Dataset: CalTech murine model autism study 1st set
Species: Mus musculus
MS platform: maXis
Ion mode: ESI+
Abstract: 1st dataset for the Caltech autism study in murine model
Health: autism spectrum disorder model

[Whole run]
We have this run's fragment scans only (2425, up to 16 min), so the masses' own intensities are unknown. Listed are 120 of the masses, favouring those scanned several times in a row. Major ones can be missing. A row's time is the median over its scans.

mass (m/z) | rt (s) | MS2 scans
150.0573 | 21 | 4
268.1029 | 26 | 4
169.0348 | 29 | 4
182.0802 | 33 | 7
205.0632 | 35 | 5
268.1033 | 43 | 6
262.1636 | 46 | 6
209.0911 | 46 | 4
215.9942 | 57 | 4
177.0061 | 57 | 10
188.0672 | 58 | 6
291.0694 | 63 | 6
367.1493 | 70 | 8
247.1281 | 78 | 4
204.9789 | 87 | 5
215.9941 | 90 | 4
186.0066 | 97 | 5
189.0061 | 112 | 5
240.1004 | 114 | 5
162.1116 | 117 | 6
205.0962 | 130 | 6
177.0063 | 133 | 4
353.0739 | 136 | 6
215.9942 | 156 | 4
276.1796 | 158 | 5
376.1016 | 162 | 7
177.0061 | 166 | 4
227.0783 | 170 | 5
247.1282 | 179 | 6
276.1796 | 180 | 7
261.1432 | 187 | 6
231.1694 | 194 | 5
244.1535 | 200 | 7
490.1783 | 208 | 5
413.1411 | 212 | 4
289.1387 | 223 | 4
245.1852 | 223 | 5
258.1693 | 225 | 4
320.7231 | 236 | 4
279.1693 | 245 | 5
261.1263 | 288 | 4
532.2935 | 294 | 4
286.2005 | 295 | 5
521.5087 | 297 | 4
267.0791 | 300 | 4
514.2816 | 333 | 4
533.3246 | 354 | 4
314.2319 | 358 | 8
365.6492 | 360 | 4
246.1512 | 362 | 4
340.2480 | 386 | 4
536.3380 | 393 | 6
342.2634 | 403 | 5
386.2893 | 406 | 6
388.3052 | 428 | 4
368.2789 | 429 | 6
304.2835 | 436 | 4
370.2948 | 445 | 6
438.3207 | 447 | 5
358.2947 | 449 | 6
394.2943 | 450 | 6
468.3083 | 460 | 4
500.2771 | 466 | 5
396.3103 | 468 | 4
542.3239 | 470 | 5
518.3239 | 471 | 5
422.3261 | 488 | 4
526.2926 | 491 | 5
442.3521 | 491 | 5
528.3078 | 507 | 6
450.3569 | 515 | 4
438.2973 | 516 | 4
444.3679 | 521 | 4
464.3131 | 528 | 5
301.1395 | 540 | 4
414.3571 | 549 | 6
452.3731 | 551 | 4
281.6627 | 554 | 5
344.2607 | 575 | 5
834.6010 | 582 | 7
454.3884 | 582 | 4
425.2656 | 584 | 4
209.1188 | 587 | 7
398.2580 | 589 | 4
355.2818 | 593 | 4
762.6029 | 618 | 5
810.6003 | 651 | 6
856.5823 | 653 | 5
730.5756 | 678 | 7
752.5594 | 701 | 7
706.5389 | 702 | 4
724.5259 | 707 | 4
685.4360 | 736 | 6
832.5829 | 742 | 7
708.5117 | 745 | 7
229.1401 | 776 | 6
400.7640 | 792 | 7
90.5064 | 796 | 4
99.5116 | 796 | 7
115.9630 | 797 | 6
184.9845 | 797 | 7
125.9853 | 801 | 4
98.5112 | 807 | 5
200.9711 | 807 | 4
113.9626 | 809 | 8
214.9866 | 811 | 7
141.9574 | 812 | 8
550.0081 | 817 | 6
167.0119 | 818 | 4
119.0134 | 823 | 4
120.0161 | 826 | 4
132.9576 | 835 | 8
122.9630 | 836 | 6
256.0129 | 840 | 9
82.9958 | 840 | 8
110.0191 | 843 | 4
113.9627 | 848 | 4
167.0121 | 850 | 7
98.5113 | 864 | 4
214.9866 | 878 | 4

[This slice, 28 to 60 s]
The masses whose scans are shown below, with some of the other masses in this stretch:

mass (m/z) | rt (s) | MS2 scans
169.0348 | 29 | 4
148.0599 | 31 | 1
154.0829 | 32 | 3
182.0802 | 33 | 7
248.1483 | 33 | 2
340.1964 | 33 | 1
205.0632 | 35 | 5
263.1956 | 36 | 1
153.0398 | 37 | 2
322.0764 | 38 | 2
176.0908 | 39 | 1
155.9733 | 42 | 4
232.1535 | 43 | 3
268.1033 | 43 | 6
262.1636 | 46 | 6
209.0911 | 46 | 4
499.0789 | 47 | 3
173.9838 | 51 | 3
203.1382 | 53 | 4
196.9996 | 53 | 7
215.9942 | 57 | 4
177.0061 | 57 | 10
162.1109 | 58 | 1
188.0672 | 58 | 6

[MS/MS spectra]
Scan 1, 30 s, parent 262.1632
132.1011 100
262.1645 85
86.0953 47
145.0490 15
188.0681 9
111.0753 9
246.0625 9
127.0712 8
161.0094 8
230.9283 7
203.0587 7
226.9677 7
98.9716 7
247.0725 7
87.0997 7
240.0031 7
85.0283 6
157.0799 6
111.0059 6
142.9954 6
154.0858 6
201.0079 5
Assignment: Small ions: 86.0953 C5H12N+, 85.0283 C4H5O2+. Often a marker: 86.0953 (leucine or isoleucine immonium); isomers are possible. Formula candidates: C12H24NO5+ 0.39.

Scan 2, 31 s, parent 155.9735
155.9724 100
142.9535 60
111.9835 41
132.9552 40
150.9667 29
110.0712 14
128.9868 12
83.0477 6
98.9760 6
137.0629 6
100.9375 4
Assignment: Likely inorganic or metal-containing ion.

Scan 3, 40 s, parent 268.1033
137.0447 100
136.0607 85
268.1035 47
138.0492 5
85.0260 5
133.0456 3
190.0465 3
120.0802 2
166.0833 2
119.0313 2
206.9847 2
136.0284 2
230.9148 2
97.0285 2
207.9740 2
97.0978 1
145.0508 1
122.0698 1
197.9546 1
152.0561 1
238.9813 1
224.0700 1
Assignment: Likely Adenosine, Nc1ncnc2c1ncn2C1OC(CO)C(O)C1O (C10H13N5O4, [M+H]+). Likely class: Purine nucleosides.
Peak assignments:
  136.0607: C5H6N5+ protonated adenine
  137.0447: C5H5N4O+
  268.1035: precursor
Chance of each structure for C10H13N5O4 [M+H]+:
  Adenosine, Nc1ncnc2c1ncn2C1OC(CO)C(O)C1O (79%)
  not listed (21%)

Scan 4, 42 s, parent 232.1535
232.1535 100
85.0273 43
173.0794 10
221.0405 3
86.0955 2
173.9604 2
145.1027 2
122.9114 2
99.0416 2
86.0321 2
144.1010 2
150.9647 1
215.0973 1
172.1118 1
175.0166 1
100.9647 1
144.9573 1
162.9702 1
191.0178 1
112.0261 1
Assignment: Lipid: CAR 4:0 (C11H21NO4, [M+H]+). Branching and the place of the chain on the backbone are not determined.
Peak assignments:
  85.0273: C4H5O2+
  86.0955: C5H12N+
  173.0794: C8H13O4+
  232.1535: precursor

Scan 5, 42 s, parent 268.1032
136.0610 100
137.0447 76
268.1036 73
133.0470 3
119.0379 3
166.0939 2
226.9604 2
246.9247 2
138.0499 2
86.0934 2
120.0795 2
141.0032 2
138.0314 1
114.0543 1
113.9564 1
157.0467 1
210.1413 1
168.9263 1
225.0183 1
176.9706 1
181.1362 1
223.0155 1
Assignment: Likely Adenosine, Nc1ncnc2c1ncn2C1OC(CO)C(O)C1O (C10H13N5O4, [M+H]+).
Peak assignments:
  136.0610: C5H6N5+ protonated adenine
  137.0447: C5H5N4O+
  268.1036: precursor
Chance of each structure for C10H13N5O4 [M+H]+:
  Adenosine, Nc1ncnc2c1ncn2C1OC(CO)C(O)C1O (81%)
  not listed (19%)

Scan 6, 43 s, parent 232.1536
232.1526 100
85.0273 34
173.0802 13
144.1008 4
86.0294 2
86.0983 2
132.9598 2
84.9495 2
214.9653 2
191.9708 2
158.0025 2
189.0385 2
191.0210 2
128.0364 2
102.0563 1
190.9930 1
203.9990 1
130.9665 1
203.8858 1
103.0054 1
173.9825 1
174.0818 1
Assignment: [M+H]+ of CAR 4:0, C11H21NO4 (rule-based lipid annotation).
Peak assignments:
  85.0273: C4H5O2+
  144.1008: C7H14NO2+
  173.0802: C8H13O4+
  232.1526: precursor

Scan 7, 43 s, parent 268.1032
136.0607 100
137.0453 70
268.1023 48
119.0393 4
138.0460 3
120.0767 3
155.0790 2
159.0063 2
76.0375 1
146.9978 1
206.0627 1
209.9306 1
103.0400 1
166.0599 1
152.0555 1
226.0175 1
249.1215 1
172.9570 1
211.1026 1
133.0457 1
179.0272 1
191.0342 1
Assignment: Tentatively Adenosine, Nc1ncnc2c1ncn2C1OC(CO)C(O)C1O (C10H13N5O4, [M+H]+).
Peak assignments:
  136.0607: C5H6N5+
  137.0453: C5H5N4O+
  268.1023: precursor
Chance of each structure for C10H13N5O4 [M+H]+:
  Adenosine, Nc1ncnc2c1ncn2C1OC(CO)C(O)C1O (58%)
  NC1(n2cnc3c(=O)[nH]cnc32)OC(CO)CC1O (3%)
  Nc1nncc2c1ncn2C1OC(CO)C(O)C1O (3%)
  2-(6-aminopurin-9-yl)-5-methoxyoxolane-3,4-diol, COC1OC(n2cnc3c(N)ncnc32)C(O)C1O (3%)
  not listed (33%)

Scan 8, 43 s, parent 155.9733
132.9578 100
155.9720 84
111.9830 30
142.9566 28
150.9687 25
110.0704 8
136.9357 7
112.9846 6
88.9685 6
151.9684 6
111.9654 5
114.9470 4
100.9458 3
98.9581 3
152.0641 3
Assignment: Likely inorganic or metal-containing ion.

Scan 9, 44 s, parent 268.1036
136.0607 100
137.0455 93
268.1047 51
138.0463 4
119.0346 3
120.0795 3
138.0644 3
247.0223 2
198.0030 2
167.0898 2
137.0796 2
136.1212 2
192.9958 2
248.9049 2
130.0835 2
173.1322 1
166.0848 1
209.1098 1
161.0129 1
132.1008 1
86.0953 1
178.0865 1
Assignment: Likely Adenosine, Nc1ncnc2c1ncn2C1OC(CO)C(O)C1O (C10H13N5O4, [M+H]+).
Peak assignments:
  136.0607: C5H6N5+ protonated adenine
  137.0455: C5H5N4O+
  268.1047: precursor
Chance of each structure for C10H13N5O4 [M+H]+:
  Adenosine, Nc1ncnc2c1ncn2C1OC(CO)C(O)C1O (80%)
  not listed (20%)

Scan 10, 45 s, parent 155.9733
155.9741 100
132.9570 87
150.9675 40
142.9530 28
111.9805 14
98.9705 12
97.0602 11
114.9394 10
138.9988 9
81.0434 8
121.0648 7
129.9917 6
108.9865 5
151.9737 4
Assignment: Likely inorganic or metal-containing ion.

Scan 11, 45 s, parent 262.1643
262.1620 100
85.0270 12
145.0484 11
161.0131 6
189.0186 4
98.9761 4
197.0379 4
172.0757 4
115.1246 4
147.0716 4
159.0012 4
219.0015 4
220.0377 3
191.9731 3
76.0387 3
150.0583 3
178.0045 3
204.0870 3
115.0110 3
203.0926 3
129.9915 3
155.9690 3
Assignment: Small ions: 76.0387 C2H6NO2+.

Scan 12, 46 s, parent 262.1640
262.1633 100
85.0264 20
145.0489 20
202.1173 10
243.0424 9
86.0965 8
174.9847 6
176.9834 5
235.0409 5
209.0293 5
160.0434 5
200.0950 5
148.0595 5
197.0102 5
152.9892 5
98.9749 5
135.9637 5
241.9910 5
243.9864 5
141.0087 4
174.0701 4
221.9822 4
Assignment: Small ions: 86.0965 C5H12N+. Often a marker: 86.0965 (leucine or isoleucine immonium); isomers are possible.

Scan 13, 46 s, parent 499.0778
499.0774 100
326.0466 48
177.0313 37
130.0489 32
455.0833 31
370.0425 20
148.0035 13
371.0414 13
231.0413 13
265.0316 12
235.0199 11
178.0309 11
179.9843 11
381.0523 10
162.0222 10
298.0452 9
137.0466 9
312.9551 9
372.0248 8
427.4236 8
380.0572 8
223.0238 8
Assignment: Losses from the precursor: CO2 to 455.0833.

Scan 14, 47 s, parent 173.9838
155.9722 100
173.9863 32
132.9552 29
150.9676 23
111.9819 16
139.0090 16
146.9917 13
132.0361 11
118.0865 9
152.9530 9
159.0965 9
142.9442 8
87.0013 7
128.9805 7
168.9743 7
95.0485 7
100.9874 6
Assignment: Likely inorganic or metal-containing ion.

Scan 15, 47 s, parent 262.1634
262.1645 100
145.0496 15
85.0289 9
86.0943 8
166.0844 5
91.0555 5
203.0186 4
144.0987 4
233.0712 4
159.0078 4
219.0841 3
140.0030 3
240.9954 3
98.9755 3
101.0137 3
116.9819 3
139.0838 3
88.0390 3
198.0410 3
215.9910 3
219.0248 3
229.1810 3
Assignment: Small ions: 88.0390 C3H6NO2+, 85.0289 C4H5O2+.

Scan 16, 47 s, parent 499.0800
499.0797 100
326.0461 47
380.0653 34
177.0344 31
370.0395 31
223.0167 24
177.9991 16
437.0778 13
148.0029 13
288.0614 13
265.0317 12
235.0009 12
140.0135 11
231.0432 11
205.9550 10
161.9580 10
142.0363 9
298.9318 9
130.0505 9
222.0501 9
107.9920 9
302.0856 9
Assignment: Losses from the precursor: C5H7NO3 to 370.0395.

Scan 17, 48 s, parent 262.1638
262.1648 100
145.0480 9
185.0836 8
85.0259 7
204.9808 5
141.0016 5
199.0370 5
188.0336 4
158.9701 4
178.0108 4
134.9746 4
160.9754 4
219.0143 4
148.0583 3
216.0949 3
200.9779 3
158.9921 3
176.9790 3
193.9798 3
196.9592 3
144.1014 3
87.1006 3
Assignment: Tentative composition C12H24NO5+. A better scan would help confirm this.

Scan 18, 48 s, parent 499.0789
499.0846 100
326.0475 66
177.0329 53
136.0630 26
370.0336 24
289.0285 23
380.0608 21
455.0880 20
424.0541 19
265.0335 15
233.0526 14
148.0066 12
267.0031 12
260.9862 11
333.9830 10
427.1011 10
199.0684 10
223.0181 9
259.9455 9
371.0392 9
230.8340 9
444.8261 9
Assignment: Losses from the precursor: CO2 to 455.0880, C5H7NO3 to 370.0336.

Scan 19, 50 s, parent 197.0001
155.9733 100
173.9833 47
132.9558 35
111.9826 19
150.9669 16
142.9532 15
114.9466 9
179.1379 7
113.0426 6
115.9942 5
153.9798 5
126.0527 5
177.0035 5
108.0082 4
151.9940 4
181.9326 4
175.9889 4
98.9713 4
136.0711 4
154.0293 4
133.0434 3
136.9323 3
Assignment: Likely inorganic or metal-containing ion.

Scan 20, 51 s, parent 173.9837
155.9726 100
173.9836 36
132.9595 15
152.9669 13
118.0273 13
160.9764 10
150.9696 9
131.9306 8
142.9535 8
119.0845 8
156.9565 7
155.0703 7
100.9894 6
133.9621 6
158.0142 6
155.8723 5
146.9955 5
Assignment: Tentative composition C5H4NO4S+. A better scan would help confirm this.

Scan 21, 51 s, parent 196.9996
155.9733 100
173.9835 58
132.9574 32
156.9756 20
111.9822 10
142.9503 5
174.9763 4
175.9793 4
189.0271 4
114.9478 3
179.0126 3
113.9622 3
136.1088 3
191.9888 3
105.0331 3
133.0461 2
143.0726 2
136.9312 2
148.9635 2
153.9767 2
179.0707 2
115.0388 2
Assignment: Likely inorganic or metal-containing ion.

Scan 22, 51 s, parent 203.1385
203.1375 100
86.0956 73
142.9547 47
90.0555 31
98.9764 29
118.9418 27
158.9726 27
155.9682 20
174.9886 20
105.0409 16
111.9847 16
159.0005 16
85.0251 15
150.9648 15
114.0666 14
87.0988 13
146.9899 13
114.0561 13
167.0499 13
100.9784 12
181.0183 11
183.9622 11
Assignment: Tentative composition C9H19N2O3+. A better scan would help confirm this. Much of the strong signal is not assigned to this ion.

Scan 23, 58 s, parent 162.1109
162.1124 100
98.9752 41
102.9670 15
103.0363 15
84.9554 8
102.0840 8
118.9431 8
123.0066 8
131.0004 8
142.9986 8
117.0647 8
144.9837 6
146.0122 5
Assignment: Tentative composition C7H16NO3+. A better scan would help confirm this.

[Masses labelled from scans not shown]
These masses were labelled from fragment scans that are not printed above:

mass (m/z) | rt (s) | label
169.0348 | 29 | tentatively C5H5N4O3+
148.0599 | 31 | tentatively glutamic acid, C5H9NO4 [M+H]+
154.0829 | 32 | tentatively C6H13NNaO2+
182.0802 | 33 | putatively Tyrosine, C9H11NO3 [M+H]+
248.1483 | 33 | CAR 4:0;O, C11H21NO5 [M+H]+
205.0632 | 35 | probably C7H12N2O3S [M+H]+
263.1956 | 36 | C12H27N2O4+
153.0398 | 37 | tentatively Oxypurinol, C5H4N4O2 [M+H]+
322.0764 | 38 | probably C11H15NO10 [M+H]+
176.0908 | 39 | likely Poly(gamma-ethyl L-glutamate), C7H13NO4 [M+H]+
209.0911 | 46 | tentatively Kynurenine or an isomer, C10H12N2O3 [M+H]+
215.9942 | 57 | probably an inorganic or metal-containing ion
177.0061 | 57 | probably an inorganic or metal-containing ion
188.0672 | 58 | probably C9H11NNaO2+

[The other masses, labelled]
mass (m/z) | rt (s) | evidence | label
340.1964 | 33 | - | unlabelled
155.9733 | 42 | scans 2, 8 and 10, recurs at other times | probably an inorganic or metal-containing ion (perhaps background, or a peak's tail)
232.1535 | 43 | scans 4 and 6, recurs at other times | CAR 4:0, C11H21NO4 [M+H]+ (perhaps background, or a peak's tail)
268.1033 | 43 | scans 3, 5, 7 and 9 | likely Adenosine, C10H13N5O4 [M+H]+
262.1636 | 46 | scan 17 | tentatively C12H24NO5+
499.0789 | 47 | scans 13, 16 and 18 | unlabelled
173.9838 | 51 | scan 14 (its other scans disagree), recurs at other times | probably an inorganic or metal-containing ion (perhaps background, or a peak's tail)
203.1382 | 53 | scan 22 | tentatively C9H19N2O3+ (the spectrum may be mixed)
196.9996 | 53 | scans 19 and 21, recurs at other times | probably an inorganic or metal-containing ion (perhaps background, or a peak's tail)
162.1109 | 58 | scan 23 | tentatively C7H16NO3+